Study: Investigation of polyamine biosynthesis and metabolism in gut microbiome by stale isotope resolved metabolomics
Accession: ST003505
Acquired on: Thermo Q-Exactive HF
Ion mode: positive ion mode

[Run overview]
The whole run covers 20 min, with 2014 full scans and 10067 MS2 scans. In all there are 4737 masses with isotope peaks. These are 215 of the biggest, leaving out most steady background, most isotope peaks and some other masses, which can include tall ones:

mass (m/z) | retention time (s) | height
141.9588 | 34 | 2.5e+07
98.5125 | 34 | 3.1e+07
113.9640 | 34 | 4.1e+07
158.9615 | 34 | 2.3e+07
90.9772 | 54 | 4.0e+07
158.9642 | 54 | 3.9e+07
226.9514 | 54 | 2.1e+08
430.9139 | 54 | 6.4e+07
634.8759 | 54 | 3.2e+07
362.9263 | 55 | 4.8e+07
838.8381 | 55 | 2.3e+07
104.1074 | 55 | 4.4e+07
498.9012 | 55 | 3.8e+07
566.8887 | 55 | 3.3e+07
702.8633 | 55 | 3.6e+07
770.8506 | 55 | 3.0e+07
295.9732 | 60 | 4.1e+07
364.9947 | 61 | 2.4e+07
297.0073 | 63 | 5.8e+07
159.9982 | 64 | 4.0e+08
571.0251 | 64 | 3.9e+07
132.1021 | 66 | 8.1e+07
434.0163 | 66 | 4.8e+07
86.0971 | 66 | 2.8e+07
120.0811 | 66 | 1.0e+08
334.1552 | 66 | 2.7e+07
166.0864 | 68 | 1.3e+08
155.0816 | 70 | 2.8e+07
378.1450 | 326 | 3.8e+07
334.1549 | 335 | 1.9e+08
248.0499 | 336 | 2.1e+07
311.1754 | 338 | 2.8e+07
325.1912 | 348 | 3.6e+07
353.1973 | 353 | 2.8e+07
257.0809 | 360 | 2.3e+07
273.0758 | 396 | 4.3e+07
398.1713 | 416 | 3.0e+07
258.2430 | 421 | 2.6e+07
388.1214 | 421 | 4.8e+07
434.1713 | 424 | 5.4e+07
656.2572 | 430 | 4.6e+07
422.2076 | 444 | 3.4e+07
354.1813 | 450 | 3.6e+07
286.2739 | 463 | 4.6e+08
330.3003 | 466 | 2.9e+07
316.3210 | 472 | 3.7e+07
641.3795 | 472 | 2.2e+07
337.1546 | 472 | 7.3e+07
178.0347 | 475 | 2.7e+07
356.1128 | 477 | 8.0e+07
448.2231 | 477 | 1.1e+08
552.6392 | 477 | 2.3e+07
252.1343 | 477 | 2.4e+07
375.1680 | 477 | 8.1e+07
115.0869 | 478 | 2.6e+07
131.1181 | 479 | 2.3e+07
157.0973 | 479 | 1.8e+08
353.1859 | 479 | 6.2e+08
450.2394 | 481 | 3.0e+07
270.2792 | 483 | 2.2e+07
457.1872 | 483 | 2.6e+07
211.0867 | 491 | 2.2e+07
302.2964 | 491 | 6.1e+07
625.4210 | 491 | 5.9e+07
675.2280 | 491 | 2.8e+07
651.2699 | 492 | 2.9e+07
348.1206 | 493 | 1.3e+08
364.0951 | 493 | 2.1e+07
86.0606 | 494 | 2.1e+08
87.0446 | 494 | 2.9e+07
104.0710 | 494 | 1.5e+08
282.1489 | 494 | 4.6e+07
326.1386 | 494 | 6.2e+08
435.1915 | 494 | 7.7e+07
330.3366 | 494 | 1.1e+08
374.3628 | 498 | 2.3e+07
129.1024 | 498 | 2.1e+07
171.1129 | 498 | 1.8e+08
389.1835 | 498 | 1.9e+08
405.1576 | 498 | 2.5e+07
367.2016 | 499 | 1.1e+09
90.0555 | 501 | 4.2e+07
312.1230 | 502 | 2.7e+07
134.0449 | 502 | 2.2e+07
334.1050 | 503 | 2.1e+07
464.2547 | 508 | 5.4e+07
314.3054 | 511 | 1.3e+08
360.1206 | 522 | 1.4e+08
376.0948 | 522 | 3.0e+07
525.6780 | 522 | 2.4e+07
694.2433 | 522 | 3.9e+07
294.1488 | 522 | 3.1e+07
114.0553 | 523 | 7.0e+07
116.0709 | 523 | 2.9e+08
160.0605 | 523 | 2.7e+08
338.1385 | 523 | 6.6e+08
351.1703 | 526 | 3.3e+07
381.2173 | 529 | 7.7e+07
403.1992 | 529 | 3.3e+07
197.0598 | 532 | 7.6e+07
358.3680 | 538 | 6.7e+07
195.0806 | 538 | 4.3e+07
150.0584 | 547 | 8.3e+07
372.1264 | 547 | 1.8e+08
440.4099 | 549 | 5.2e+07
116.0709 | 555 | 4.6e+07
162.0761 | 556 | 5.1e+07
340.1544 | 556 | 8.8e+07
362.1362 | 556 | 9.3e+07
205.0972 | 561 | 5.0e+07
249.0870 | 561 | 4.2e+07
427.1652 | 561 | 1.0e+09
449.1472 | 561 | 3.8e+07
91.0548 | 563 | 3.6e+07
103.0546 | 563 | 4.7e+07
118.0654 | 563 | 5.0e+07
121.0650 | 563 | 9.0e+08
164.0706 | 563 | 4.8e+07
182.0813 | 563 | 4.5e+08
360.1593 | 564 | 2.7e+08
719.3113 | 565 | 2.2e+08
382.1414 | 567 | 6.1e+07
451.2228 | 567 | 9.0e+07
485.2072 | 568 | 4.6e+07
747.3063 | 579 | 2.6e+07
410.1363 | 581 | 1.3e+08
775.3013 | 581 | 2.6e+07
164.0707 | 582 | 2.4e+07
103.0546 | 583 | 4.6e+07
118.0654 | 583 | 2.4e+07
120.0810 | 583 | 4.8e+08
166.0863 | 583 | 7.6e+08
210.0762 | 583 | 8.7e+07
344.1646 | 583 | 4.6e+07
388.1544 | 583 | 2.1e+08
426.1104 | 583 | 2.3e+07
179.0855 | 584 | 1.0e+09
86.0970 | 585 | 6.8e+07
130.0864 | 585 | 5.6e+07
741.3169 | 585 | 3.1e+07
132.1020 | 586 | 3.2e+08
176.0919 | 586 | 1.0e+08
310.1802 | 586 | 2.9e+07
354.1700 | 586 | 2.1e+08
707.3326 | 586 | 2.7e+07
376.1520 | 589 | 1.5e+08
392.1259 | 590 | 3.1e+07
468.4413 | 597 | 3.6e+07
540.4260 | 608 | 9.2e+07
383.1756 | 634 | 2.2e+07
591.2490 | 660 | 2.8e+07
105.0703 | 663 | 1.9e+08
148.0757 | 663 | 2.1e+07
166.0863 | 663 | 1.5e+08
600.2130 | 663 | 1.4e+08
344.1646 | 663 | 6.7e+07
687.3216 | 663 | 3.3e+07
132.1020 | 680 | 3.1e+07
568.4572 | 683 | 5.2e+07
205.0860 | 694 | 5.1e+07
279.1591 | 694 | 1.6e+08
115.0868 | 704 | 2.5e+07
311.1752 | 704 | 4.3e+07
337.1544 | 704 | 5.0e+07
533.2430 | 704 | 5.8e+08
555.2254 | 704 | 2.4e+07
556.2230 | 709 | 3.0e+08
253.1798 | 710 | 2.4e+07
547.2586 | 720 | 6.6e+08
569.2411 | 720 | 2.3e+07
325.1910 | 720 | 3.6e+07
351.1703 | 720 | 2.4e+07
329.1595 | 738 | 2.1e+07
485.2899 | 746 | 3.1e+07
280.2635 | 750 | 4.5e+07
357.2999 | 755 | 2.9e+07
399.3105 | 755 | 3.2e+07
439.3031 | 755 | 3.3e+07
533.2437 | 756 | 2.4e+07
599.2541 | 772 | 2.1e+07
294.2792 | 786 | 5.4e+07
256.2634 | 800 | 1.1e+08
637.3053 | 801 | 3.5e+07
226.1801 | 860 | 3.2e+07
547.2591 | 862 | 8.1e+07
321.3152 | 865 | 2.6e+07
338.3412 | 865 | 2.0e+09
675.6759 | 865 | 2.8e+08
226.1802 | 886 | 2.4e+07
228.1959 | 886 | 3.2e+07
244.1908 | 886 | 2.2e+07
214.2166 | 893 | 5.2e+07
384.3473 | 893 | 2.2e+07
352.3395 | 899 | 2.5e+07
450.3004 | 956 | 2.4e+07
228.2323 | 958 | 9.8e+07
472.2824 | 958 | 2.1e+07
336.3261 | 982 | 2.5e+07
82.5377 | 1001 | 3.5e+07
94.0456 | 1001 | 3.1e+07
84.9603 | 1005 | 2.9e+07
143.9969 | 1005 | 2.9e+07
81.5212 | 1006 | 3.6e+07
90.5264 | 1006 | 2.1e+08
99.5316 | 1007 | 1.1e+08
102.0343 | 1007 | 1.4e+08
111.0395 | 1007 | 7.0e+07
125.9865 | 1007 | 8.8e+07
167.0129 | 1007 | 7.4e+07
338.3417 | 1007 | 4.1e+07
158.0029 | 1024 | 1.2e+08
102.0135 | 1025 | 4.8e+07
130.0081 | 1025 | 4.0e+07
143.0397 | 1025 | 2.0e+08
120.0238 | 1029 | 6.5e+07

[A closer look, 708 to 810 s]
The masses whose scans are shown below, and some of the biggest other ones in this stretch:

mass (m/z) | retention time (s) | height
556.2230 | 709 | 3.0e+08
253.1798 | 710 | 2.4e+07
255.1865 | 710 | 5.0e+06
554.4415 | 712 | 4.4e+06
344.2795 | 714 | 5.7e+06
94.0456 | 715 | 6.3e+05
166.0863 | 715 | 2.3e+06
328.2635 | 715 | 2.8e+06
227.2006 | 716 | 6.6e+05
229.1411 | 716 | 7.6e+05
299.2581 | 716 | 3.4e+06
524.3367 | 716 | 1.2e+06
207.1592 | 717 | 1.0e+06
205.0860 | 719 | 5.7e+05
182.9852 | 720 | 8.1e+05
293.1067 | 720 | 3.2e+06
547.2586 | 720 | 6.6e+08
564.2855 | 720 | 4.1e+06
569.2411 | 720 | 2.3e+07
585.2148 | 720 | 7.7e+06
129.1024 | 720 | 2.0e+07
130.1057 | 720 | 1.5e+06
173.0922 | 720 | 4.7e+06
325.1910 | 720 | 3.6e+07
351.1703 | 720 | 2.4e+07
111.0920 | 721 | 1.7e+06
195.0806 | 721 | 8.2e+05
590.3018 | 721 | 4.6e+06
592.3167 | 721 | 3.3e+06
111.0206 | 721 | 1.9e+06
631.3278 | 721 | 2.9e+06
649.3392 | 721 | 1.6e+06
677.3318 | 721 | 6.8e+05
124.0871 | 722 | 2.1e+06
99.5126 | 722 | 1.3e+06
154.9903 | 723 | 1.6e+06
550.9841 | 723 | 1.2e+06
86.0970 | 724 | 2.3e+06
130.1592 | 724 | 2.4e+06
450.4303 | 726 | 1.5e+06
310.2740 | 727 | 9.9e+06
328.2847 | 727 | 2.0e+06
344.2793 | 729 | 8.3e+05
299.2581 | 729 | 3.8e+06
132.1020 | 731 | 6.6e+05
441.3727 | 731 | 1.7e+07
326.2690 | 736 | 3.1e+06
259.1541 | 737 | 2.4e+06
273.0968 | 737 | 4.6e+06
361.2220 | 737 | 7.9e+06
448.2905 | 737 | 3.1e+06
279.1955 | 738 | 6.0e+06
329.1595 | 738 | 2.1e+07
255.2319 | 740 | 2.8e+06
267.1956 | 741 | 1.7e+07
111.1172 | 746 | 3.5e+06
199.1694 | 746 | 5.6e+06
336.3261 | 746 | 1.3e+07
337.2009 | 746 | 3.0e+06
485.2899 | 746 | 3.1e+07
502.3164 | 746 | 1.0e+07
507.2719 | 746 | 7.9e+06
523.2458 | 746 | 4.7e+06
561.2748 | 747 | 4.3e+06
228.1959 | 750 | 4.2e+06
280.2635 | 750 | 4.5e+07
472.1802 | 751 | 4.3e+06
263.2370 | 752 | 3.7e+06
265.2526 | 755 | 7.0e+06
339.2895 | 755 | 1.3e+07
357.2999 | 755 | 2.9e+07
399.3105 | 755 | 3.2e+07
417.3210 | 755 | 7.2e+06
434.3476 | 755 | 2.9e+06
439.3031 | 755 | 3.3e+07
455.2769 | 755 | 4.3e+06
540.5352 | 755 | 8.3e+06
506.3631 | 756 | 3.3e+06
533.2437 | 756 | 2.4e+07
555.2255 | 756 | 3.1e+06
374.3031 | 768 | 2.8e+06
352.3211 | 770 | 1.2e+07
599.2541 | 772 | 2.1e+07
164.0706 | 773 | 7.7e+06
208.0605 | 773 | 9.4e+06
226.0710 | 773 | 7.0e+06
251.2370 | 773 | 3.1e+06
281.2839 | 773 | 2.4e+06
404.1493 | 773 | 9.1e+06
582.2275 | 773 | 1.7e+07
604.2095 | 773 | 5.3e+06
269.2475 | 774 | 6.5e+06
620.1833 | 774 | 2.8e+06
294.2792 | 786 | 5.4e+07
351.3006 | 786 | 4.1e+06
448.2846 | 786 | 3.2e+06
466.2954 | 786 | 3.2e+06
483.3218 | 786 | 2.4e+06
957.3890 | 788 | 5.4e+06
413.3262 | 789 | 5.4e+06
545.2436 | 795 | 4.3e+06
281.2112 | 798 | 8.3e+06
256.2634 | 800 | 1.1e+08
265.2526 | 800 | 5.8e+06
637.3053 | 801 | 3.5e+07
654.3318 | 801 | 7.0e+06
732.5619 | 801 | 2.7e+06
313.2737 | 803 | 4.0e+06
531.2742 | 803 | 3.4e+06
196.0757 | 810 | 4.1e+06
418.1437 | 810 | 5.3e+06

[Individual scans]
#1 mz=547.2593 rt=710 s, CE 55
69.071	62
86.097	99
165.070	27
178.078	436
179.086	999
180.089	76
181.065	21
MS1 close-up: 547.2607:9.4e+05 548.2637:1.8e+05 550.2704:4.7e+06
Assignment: Ion formula probably C35H35N2O4+. (p = 0.87).
Peaks: m/z 179.086 C14H11+; m/z 178.078 C14H10+•; m/z 86.097 C5H12N+; m/z 69.071 C5H9+

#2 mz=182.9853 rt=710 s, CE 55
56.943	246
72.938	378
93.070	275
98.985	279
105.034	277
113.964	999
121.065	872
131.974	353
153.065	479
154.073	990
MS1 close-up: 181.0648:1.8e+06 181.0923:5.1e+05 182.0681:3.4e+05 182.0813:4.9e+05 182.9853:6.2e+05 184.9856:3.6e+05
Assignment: Formula: undetermined. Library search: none.

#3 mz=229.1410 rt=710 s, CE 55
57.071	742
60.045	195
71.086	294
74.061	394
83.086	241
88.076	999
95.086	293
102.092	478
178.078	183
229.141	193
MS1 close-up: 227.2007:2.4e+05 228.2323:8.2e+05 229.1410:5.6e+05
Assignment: Ion formula probably C10H22NaO4+. This spectrum alone may not be enough to confirm it.

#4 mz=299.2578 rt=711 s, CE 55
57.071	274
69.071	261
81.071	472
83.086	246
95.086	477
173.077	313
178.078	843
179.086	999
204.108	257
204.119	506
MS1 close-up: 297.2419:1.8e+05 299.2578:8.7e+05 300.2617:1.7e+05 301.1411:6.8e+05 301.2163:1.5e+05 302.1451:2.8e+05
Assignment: Ion formula probably C18H35O3+. Much of the strong signal is not assigned to this ion.

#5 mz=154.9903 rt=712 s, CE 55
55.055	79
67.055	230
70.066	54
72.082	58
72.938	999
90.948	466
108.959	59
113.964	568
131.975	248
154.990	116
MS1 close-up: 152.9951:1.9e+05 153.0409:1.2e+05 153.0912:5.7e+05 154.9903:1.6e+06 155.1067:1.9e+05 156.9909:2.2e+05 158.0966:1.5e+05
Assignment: Formula: undetermined. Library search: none.

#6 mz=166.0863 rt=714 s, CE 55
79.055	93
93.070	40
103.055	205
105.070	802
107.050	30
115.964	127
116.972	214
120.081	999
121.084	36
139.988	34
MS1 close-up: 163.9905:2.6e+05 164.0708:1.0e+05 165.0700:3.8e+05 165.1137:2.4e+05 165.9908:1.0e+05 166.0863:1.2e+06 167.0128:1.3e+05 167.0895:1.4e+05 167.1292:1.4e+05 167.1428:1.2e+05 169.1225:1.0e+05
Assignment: C9H12NO2+; most likely C9H11NO2 as [M+H]+. No structure assigned. (p = 0.78).
Peaks: m/z 120.081 C8H10N+ (loss of CH2O2); m/z 105.070 C8H9+ (loss of CH3NO2); m/z 103.055 C8H7+ (loss of CH5NO2); m/z 79.055 C6H7+ (loss of C3H5NO2)

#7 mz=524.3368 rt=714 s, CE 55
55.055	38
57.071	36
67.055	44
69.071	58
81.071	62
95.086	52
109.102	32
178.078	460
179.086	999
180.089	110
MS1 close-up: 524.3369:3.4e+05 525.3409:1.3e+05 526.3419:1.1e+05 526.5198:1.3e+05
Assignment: Low-mass fragments fit 95.086 C7H11+, 81.071 C6H9+, 69.071 C5H9+. Formula: undetermined. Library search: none.

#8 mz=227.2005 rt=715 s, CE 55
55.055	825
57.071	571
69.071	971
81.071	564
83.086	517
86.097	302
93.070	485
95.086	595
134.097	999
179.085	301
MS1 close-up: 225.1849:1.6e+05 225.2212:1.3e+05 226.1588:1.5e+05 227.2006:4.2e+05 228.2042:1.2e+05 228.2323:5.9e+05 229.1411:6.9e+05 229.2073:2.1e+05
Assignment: Low-mass fragments fit 95.086 C7H11+, 83.086 C6H11+, 81.071 C6H9+, 69.071 C5H9+, 57.071 C4H9+, 55.055 C4H7+. Formula: undetermined. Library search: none.

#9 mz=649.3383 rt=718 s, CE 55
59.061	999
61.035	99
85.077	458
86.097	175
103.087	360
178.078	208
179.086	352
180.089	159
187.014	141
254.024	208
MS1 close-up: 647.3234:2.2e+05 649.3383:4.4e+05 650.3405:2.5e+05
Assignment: Low-mass fragments fit 103.087 C4H11N2O+, 86.097 C5H12N+, 85.077 C4H9N2+, 59.061 C2H7N2+. Possible markers: 86.097 (leucine or isoleucine immonium). Formula: undetermined. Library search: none.

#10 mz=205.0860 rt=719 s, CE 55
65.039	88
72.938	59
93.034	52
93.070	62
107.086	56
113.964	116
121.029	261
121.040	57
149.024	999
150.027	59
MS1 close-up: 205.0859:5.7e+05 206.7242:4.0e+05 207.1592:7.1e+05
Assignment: Ion formula C12H13O3+; adduct and structure open. (p = 1.00). Likely class: Benzene and substituted derivatives.
Peaks: m/z 149.024 C8H5O3+ (loss of C4H8); m/z 121.029 C7H5O2+ (loss of C5H8O); m/z 107.086 C8H11+ (loss of C4H2O3); m/z 93.070 C7H9+; m/z 93.034 C6H5O+; m/z 65.039 C5H5+

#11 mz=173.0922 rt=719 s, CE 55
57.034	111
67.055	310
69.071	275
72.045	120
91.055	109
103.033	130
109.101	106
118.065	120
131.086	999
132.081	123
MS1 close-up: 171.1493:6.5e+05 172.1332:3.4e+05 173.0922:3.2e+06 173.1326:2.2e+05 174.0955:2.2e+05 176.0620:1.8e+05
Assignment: Low-mass fragments fit 109.101 C8H13+, 72.045 C3H6NO+, 69.071 C5H9+, 67.055 C5H7+, 57.034 C3H5O+. Formula: undetermined. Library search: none.

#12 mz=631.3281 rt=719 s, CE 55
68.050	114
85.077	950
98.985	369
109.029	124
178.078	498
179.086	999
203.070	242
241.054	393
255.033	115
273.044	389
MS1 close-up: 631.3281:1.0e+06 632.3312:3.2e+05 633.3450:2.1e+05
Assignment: Low-mass fragments fit 109.029 C6H5O2+, 85.077 C4H9N2+, 68.050 C4H6N+. Formula: undetermined. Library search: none.

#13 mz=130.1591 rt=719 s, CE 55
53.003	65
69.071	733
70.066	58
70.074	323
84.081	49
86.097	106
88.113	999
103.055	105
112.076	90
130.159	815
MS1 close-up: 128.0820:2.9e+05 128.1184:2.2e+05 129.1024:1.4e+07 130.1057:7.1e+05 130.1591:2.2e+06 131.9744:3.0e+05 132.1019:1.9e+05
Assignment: Ion formula C8H20N+; adduct and structure open. (p = 1.00). Likely class: Organonitrogen compounds.
Peaks: m/z 130.159 C8H20N+ (precursor); m/z 88.113 C5H14N+ (loss of C3H6); m/z 86.097 C5H12N+ (loss of C3H8); m/z 69.071 C5H9+

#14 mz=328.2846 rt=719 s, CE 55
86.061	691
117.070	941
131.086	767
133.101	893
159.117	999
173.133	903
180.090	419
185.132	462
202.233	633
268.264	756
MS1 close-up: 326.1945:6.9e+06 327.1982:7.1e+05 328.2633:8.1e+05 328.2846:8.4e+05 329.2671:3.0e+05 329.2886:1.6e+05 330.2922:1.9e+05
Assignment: Ion formula probably C19H38NO3+. (p = 0.68).
Peaks: m/z 173.133 C13H17+; m/z 159.117 C12H15+; m/z 133.101 C10H13+; m/z 131.086 C10H11+; m/z 117.070 C9H9+; m/z 86.061 C4H8NO+

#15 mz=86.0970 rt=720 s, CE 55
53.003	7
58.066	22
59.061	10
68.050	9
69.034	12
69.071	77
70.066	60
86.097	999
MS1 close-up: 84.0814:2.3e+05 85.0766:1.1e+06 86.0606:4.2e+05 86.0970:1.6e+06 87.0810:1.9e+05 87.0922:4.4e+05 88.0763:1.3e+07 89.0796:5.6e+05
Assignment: Neutral losses: NH3 to 69.071, C2H4 to 58.066. Low-mass fragments fit 70.066 C4H8N+, 69.071 C5H9+. Possible markers: 70.066 (proline immonium). Formula: undetermined. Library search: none.

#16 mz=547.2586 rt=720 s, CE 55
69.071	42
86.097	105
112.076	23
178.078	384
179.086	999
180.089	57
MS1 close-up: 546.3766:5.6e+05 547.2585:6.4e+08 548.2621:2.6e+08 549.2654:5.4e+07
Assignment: Ion formula probably C35H35N2O4+. (p = 0.87).
Peaks: m/z 179.086 C14H11+; m/z 178.078 C14H10+•; m/z 86.097 C5H12N+; m/z 69.071 C5H9+

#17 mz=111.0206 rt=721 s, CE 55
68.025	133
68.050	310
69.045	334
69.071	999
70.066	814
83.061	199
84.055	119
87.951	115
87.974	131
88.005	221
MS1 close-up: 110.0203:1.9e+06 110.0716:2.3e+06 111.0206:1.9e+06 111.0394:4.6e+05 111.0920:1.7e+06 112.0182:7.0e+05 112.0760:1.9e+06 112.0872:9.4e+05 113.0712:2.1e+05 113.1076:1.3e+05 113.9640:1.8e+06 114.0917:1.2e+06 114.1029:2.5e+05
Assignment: Formula: undetermined. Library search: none. The spectrum may be mixed.

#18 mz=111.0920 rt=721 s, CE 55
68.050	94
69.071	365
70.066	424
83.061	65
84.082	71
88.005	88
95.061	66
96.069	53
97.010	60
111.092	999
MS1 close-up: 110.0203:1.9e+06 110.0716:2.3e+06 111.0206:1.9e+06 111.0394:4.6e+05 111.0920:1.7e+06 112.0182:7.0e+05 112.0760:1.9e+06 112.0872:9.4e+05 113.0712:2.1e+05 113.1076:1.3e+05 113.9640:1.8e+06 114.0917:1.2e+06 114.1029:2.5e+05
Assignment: Ion formula probably C6H11N2+. (p = 0.89) The spectrum may be mixed.
Peaks: m/z 111.092 C6H11N2+ (precursor); m/z 95.061 C5H7N2+ (loss of CH4); m/z 84.082 C5H10N+ (loss of HCN); m/z 83.061 C4H7N2+ (loss of C2H4); m/z 70.066 C4H8N+ (loss of C2H3N); m/z 69.071 C5H9+ (loss of CH2N2); m/z 68.050 C4H6N+ (loss of C2H5N)

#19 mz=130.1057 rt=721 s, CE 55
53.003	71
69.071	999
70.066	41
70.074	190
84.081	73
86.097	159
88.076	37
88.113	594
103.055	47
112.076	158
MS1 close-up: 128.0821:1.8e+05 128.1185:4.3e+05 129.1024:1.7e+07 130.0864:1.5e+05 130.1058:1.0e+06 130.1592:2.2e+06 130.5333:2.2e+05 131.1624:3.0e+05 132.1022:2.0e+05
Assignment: C6H13N2O+; most likely C6H12N2O as [M+H]+. No structure assigned. The selected precursor is its M+1 isotope peak. (p = 0.81) The spectrum may be mixed.

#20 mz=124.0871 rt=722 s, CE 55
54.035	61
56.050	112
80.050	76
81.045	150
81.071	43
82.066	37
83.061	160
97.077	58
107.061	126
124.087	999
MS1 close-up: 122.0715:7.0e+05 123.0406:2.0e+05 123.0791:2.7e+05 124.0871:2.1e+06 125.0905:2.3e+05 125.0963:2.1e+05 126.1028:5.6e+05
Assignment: Ion formula C6H10N3+; adduct and structure open. (p = 1.00).
Peaks: m/z 124.087 C6H10N3+ (precursor); m/z 107.061 C6H7N2+ (loss of NH3); m/z 97.077 C5H9N2+ (loss of HCN); m/z 83.061 C4H7N2+ (loss of C2H3N); m/z 82.066 C5H8N+ (loss of CH2N2); m/z 81.045 C4H5N2+ (loss of C2H5N); m/z 80.050 C5H6N+ (loss of CH4N2); m/z 56.050 C3H6N+ (loss of C3H4N2); m/z 54.035 C3H4N+ (loss of C3H6N2)

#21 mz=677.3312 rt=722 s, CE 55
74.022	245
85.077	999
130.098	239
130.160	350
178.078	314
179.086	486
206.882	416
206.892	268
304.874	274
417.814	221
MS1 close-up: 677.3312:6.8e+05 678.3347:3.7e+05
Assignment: Low-mass fragments fit 130.160 C8H20N+, 130.098 C5H12N3O+, 85.077 C4H9N2+. Formula: undetermined. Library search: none.

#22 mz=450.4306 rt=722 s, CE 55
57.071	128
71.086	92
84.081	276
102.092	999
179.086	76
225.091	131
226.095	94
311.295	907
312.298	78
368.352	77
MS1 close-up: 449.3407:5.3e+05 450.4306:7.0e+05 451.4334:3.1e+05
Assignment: Ion formula probably C29H56NO2+. This ion alone may not settle the call. (p = 0.77).
Peaks: m/z 102.092 C5H12NO+; m/z 84.081 C5H10N+; m/z 71.086 C5H11+; m/z 57.071 C4H9+

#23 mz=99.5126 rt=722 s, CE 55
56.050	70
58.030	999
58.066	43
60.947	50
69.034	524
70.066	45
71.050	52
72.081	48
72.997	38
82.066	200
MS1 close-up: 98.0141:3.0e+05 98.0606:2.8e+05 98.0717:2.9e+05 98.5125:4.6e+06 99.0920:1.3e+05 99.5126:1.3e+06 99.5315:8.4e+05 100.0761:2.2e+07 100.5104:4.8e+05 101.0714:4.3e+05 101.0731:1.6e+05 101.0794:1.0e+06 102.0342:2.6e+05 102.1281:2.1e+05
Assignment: Formula: undetermined. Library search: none. The spectrum may be mixed.

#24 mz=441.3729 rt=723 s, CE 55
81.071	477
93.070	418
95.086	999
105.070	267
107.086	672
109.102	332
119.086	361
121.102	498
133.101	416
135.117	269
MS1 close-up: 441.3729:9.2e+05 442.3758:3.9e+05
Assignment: Ion formula C30H49O2+; adduct and structure open. (p = 1.00).
Peaks: m/z 135.117 C10H15+; m/z 133.101 C10H13+; m/z 121.102 C9H13+; m/z 119.086 C9H11+; m/z 109.102 C8H13+; m/z 107.086 C8H11+; m/z 105.070 C8H9+; m/z 95.086 C7H11+; m/z 93.070 C7H9+; m/z 81.071 C6H9+
Chance of each structure for C30H48O2 [M+H]+: allobetulone, CC1(C)CCC23CCC4(C)C(CCC5C6(C)CCC(=O)C(C)(C)C6CCC54C)C2C1OC3: 0.08; Betulinaldehyde, C=C(C)C1CCC2(C=O)CCC3(C)C(CCC4C5(C)CCC(O)C(C)(C)C5CCC43C)C12: 0.04; CC1(C)CCC23CCC4(C)C(CCC5C6(C)C(=O)CCC(C)(C)C6CCC54C)C2C1OC3: 0.04; C=C(C=O)C1CCC2(C)CCC3(C)C(CCC4C5(C)CCC(O)C(C)(C)C5CCC43C)C12: 0.03; something else: 0.81

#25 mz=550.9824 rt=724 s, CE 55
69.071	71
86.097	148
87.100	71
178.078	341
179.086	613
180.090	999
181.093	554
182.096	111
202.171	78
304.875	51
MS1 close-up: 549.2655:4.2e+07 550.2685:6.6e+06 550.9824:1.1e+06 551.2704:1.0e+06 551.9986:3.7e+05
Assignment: Low-mass fragments fit 86.097 C5H12N+, 69.071 C5H9+. Formula: undetermined. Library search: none. The spectrum may be mixed.

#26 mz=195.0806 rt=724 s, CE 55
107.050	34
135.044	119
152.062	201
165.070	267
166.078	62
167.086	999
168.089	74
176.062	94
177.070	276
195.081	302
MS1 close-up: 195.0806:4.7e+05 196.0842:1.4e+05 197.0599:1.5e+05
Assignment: Ion formula C14H11O+; adduct and structure open. (p = 1.00).
Peaks: m/z 195.081 C14H11O+ (precursor); m/z 177.070 C14H9+ (loss of H2O); m/z 167.086 C13H11+ (loss of CO); m/z 165.070 C13H9+ (loss of CH2O); m/z 152.062 C12H8+•

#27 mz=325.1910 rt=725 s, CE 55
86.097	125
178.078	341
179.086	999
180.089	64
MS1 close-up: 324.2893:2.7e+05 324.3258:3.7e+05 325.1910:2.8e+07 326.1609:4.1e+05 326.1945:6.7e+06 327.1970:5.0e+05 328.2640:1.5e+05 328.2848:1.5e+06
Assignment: Ion formula C20H25N2O2+; adduct and structure open. (p = 1.00).
Peaks: m/z 179.086 C14H11+; m/z 178.078 C14H10+•; m/z 86.097 C5H12N+

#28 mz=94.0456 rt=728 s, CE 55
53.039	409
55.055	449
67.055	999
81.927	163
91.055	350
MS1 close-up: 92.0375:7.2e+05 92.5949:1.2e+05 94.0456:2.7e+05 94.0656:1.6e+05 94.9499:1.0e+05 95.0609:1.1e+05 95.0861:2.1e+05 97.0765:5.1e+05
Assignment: Formula: undetermined. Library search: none.

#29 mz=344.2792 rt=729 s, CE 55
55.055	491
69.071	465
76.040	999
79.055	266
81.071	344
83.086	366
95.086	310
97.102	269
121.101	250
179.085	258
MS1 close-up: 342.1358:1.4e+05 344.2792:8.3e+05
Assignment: Ion formula C19H38NO4+; adduct and structure open. (p = 1.00).
Peaks: m/z 121.101 C9H13+; m/z 97.102 C7H13+; m/z 95.086 C7H11+; m/z 83.086 C6H11+; m/z 81.071 C6H9+; m/z 79.055 C6H7+; m/z 76.040 C2H6NO2+; m/z 69.071 C5H9+; m/z 55.055 C4H7+

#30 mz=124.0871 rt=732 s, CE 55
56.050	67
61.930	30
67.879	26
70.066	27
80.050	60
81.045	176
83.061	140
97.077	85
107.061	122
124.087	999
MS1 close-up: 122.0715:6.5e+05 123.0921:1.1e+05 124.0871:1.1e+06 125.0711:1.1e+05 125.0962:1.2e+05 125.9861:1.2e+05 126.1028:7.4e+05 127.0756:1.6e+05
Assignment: Ion formula C6H10N3+; adduct and structure open. (p = 1.00).
Peaks: m/z 124.087 C6H10N3+ (precursor); m/z 107.061 C6H7N2+ (loss of NH3); m/z 97.077 C5H9N2+ (loss of HCN); m/z 83.061 C4H7N2+ (loss of C2H3N); m/z 81.045 C4H5N2+ (loss of C2H5N); m/z 80.050 C5H6N+ (loss of CH4N2); m/z 70.066 C4H8N+ (loss of C2H2N2); m/z 56.050 C3H6N+ (loss of C3H4N2)

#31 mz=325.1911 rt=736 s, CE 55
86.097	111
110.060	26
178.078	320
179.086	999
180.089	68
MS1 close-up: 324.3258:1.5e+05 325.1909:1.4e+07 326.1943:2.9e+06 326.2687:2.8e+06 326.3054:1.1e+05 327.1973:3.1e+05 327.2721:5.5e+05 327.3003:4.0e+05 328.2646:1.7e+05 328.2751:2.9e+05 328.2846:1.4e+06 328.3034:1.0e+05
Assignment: Ion formula C20H25N2O2+; adduct and structure open. (p = 1.00).
Peaks: m/z 179.086 C14H11+; m/z 178.078 C14H10+•; m/z 86.097 C5H12N+

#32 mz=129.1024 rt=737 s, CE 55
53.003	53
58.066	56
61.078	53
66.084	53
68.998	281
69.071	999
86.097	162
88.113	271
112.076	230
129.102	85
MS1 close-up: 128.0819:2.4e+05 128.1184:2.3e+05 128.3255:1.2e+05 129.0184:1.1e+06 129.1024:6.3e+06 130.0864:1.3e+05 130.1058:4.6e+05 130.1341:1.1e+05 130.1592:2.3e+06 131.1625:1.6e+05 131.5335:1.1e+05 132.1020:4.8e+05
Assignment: Ion formula C6H13N2O+; adduct and structure open. (p = 1.00).
Peaks: m/z 129.102 C6H13N2O+ (precursor); m/z 112.076 C6H10NO+ (loss of NH3); m/z 86.097 C5H12N+ (loss of HNCO); m/z 69.071 C5H9+ (loss of CH4N2O); m/z 58.066 C3H8N+ (loss of C3H5NO); m/z 53.003 C3HO+
Chance of each structure for C6H12N2O [M+H]+: 5-isocyanatopentan-1-amine, NCCCCCN=C=O: 0.34; piperidine-1-carboxamide, NC(=O)N1CCCCC1: 0.05; 1,3-diazocan-2-one, O=C1NCCCCCN1: 0.04; something else: 0.57

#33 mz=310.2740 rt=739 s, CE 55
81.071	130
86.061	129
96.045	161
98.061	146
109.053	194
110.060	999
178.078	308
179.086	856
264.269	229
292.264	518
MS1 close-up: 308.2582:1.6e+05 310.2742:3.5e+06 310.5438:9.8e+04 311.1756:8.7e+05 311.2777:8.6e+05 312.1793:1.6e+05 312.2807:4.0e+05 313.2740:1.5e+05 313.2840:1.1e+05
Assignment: Ion formula C19H36NO2+; adduct and structure open. (p = 0.98).
Peaks: m/z 110.060 C6H8NO+; m/z 109.053 C6H7NO+•; m/z 98.061 C5H8NO+; m/z 96.045 C5H6NO+; m/z 86.061 C4H8NO+; m/z 81.071 C6H9+

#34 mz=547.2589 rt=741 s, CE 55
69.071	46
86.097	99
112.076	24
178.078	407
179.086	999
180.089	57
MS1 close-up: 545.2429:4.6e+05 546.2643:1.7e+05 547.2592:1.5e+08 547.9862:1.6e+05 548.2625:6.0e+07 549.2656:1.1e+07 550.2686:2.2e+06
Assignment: Ion formula probably C35H35N2O4+. (p = 0.87).
Peaks: m/z 179.086 C14H11+; m/z 178.078 C14H10+•; m/z 86.097 C5H12N+; m/z 69.071 C5H9+

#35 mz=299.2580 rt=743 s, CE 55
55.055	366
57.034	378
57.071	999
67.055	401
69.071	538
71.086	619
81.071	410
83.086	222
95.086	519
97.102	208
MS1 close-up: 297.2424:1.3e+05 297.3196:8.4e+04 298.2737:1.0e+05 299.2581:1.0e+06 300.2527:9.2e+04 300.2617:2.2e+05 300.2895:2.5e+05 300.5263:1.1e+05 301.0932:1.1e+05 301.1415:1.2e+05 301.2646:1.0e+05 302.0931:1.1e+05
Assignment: Tentatively the lipid MG 15:0 (C18H36O4, [M+H-H2O]+). (p = 0.51).
Peaks: m/z 97.102 C7H13+; m/z 95.086 C7H11+; m/z 83.086 C6H11+; m/z 81.071 C6H9+; m/z 71.086 C5H11+; m/z 69.071 C5H9+; m/z 67.055 C5H7+; m/z 57.071 C4H9+; m/z 57.034 C3H5O+; m/z 55.055 C4H7+

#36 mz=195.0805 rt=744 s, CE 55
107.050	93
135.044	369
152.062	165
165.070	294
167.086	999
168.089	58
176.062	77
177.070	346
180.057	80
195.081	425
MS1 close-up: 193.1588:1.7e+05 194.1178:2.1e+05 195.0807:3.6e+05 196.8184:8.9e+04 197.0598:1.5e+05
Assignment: C14H11O+; most likely C14H10O as [M+H]+. No structure assigned. (p = 0.74).
Peaks: m/z 195.081 C14H11O+ (precursor); m/z 177.070 C14H9+ (loss of H2O); m/z 167.086 C13H11+ (loss of CO); m/z 165.070 C13H9+ (loss of CH2O); m/z 152.062 C12H8+•; m/z 107.050 C7H7O+ (loss of C7H4)
Chance of each structure for C14H10O [M+H]+: 9-phenanthrol, Oc1cc2ccccc2c2ccccc12: 0.06; 9,10-epoxy-9,10-dihydrophenanthrene, c1ccc2c(c1)-c1ccccc1C1OC21: 0.04; 1-Hydroxyphenanthrene, Oc1cccc2c1ccc1ccccc12: 0.03; something else: 0.87

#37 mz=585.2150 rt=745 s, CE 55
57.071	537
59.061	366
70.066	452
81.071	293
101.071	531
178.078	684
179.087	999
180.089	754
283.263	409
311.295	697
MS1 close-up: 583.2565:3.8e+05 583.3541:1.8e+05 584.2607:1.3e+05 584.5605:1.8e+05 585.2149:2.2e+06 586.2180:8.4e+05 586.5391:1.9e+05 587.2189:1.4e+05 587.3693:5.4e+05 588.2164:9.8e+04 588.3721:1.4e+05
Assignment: This mass peaks at the same time as that of scan 1, and together they fit one molecule, C35H34N2O4, as [M+H]+ there and [M+K]+ here. So this ion is probably C35H34KN2O4+.
Peaks: m/z 179.087 C14H11+; m/z 178.078 C14H10+•; m/z 101.071 C4H9N2O+; m/z 81.071 C6H9+; m/z 70.066 C4H8N+; m/z 59.061 C2H7N2+; m/z 57.071 C4H9+

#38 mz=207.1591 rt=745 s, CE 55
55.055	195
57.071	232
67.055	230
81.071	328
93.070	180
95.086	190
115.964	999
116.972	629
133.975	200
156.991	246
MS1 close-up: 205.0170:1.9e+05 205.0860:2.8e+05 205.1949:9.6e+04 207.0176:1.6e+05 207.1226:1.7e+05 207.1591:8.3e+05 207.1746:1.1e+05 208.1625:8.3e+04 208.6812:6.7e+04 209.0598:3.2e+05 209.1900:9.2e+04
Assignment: Ion formula probably C10H23O4+. This spectrum alone may not be enough to confirm it. Much of the strong signal is not assigned to this ion.

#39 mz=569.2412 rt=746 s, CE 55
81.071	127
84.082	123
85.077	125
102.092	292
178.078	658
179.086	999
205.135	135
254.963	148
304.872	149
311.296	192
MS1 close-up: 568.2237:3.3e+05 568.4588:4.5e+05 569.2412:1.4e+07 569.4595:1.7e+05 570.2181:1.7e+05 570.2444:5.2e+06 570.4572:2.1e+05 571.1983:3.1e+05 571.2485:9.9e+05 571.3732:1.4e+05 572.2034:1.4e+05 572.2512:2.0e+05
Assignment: Elutes with scan 37, and the two masses fit one molecule, C35H34N2O4, as [M+K]+ there and [M+Na]+ here. The ion is then C35H34N2NaO4+.
Peaks: m/z 205.135 C12H17N2O+; m/z 179.086 C14H11+; m/z 178.078 C14H10+•; m/z 102.092 C5H12NO+; m/z 85.077 C4H9N2+; m/z 84.082 C5H10N+; m/z 81.071 C6H9+

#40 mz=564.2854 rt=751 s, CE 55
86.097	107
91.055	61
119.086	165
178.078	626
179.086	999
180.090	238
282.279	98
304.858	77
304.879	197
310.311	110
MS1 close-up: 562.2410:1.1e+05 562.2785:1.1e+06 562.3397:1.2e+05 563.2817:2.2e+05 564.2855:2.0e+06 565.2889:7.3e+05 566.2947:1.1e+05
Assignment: Comes out with scan 37, and together they fit one molecule, C35H34N2O4, as [M+K]+ there and [M+NH4]+ here. So this ion is probably C35H38N3O4+.
Peaks: m/z 179.086 C14H11+; m/z 178.078 C14H10+•; m/z 119.086 C9H11+; m/z 91.055 C7H7+; m/z 86.097 C5H12N+

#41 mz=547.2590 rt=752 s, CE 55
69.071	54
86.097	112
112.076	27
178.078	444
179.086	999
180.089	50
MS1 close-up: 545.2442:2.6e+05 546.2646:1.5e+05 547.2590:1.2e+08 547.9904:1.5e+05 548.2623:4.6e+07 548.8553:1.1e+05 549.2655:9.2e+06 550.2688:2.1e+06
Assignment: Elutes with scan 37, and the two masses fit one molecule, C35H34N2O4, as [M+K]+ there and [M+H]+ here. The ion is then C35H35N2O4+.
Peaks: m/z 179.086 C14H11+; m/z 178.078 C14H10+•; m/z 86.097 C5H12N+; m/z 69.071 C5H9+

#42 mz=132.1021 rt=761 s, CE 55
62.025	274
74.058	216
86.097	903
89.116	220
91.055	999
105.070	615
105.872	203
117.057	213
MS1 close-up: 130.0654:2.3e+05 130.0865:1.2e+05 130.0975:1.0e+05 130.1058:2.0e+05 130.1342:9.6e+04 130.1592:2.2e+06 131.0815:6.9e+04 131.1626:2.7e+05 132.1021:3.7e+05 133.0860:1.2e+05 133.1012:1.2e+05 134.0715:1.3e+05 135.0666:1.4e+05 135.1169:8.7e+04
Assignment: C6H14NO2+; most likely C6H13NO2 as [M+H]+. No structure assigned. Much of the strong signal is not assigned to this ion.

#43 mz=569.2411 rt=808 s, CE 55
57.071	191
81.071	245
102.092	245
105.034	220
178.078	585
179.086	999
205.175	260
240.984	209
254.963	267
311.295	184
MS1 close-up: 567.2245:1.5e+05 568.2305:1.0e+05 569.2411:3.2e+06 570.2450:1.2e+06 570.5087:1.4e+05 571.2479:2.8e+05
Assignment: This mass peaks at the same time as that of scan 37, and together they fit one molecule, C35H34N2O4, as [M+K]+ there and [M+Na]+ here. So this ion is probably C35H34N2NaO4+.
Peaks: m/z 179.086 C14H11+; m/z 178.078 C14H10+•; m/z 105.034 C7H5O+; m/z 102.092 C5H12NO+; m/z 81.071 C6H9+; m/z 57.071 C4H9+

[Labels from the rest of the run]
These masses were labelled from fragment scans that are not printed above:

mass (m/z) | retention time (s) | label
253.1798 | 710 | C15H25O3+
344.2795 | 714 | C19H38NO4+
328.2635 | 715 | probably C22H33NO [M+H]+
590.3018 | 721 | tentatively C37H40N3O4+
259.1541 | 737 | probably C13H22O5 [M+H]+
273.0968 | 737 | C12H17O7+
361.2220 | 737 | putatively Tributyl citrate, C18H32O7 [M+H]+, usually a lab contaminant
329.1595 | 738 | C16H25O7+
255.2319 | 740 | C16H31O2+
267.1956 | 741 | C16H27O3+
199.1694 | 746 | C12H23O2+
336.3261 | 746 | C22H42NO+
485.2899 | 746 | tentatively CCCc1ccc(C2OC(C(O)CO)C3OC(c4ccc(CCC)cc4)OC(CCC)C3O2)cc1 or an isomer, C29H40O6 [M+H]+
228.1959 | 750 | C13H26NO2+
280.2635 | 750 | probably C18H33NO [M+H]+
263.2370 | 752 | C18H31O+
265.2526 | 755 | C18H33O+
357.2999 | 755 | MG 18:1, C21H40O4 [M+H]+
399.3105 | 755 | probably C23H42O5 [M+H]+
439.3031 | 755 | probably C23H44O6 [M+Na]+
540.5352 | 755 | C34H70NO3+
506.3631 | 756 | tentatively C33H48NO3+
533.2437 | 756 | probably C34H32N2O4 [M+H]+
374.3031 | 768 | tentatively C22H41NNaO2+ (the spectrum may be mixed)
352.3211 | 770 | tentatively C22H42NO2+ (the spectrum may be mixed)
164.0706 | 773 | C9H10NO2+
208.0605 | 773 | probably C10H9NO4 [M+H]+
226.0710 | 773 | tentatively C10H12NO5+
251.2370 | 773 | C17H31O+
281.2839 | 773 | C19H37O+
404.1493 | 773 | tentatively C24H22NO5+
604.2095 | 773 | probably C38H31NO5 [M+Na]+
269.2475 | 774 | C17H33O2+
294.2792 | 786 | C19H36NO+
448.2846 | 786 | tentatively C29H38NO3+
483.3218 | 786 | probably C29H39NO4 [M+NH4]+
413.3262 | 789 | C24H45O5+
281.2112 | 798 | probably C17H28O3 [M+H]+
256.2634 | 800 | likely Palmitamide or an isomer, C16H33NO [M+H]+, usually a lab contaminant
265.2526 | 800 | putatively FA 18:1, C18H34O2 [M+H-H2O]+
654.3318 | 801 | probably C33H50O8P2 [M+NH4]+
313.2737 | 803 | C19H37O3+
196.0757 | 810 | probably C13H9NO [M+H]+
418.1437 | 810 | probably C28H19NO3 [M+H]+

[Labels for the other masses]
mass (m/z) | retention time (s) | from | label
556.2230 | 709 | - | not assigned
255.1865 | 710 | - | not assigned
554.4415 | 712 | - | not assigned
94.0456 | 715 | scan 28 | not assigned
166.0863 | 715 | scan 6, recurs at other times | probably C9H11NO2 [M+H]+ (perhaps background, or a peak's tail)
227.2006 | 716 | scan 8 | not assigned
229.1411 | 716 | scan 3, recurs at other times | tentatively C10H22NaO4+ (perhaps background, or a peak's tail)
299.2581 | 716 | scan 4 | tentatively C18H35O3+ (the spectrum may be mixed)
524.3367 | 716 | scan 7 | not assigned
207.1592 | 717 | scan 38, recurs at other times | tentatively C10H23O4+ (the spectrum may be mixed) (perhaps background, or a peak's tail)
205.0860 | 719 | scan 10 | C12H13O3+
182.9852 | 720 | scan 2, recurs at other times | not assigned (perhaps background, or a peak's tail)
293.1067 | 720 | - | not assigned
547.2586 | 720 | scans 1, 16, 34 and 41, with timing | probably [M+H]+ of the molecule that gives 569.2411 (C35H34N2O4)
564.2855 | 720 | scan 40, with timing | probably [M+NH4]+ of the molecule that gives 569.2411 (C35H34N2O4)
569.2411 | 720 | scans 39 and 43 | probably C35H34N2O4 [M+Na]+
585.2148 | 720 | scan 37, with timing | probably [M+K]+ of the molecule that gives 569.2411 (C35H34N2O4)
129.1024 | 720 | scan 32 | C6H13N2O+
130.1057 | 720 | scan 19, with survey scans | probably an isotope peak of 129.1024
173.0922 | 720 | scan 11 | not assigned
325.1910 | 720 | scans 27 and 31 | C20H25N2O2+
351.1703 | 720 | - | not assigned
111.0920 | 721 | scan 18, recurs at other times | tentatively C6H11N2+ (the spectrum may be mixed) (perhaps background, or a peak's tail)
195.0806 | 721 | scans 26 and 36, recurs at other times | probably C14H10O [M+H]+ (perhaps background, or a peak's tail)
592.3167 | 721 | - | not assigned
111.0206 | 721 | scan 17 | not assigned
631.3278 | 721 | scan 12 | not assigned
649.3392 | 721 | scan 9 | not assigned
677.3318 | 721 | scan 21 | not assigned
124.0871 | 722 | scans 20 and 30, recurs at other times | C6H10N3+ (perhaps background, or a peak's tail)
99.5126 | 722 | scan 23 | not assigned
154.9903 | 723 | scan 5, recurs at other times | not assigned (perhaps background, or a peak's tail)
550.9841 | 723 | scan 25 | not assigned
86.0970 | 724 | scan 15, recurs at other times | not assigned (perhaps background, or a peak's tail)
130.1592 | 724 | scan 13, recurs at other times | C8H20N+ (perhaps background, or a peak's tail)
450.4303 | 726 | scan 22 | tentatively C29H56NO2+
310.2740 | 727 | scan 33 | C19H36NO2+
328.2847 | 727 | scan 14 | tentatively C19H38NO3+
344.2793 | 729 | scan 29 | C19H38NO4+
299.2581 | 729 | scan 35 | tentatively MG 15:0, C18H36O4 [M+H-H2O]+
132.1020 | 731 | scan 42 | probably C6H13NO2 [M+H]+ (the spectrum may be mixed)
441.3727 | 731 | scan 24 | C30H49O2+
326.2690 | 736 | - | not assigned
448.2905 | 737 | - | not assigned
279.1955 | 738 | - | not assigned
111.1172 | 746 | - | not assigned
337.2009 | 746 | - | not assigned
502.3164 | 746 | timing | probably [M+NH4]+ of the molecule that gives 485.2899 (C29H40O6)
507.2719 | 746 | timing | probably [M+Na]+ of the molecule that gives 485.2899 (C29H40O6)
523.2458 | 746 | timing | probably [M+K]+ of the molecule that gives 485.2899 (C29H40O6)
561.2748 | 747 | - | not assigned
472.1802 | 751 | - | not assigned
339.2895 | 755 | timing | probably [M+H-H2O]+ of the molecule that gives 357.2999 (MG 18:1)
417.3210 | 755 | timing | probably [M+H]+ of the molecule that gives 439.3031 (C23H44O6)
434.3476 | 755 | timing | probably [M+NH4]+ of the molecule that gives 439.3031 (C23H44O6)
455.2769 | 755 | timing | probably [M+K]+ of the molecule that gives 439.3031 (C23H44O6)
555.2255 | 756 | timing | probably [M+Na]+ of the molecule that gives 533.2437 (C34H32N2O4)
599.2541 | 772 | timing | probably [M+NH4]+ of the molecule that gives 604.2095 (C38H31NO5)
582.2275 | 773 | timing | probably [M+H]+ of the molecule that gives 604.2095 (C38H31NO5)
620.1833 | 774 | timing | probably [M+K]+ of the molecule that gives 604.2095 (C38H31NO5)
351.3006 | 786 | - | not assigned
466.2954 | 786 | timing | probably [M+H]+ of the molecule that gives 483.3218 (C29H39NO4)
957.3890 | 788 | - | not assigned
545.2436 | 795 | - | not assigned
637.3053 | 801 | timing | probably [M+H]+ of the molecule that gives 654.3318 (C33H50O8P2)
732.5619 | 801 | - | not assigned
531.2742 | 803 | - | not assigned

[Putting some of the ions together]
- At 720 s, 4 masses probably come from one molecule, C35H34N2O4: 569.2411 [M+Na]+, 547.2586 [M+H]+, 564.2855 [M+NH4]+ and 585.2148 [M+K]+.
- At 746 s, 4 masses probably come from one molecule, tentatively CCCc1ccc(C2OC(C(O)CO)C3OC(c4ccc(CCC)cc4)OC(CCC)C3O2)cc1 or an isomer (C29H40O6): 485.2899 [M+H]+, 507.2719 [M+Na]+, 502.3164 [M+NH4]+ and 523.2458 [M+K]+.
- At 755 s, 2 masses probably come from one molecule, MG 18:1 (C21H40O4): 357.2999 [M+H]+ and 339.2895 [M+H-H2O]+.
- At 755 s, 4 masses probably come from one molecule, C23H44O6: 439.3031 [M+Na]+, 417.3210 [M+H]+, 434.3476 [M+NH4]+ and 455.2769 [M+K]+.
- At 756 s, 2 masses probably come from one molecule, C34H32N2O4: 533.2437 [M+H]+ and 555.2255 [M+Na]+.
- At 773 s, 4 masses probably come from one molecule, C38H31NO5: 604.2095 [M+Na]+, 582.2275 [M+H]+, 599.2541 [M+NH4]+ and 620.1833 [M+K]+.
- At 786 s, 2 masses probably come from one molecule, C29H39NO4: 483.3218 [M+NH4]+ and 466.2954 [M+H]+.
- At 801 s, 2 masses probably come from one molecule, C33H50O8P2: 654.3318 [M+NH4]+ and 637.3053 [M+H]+.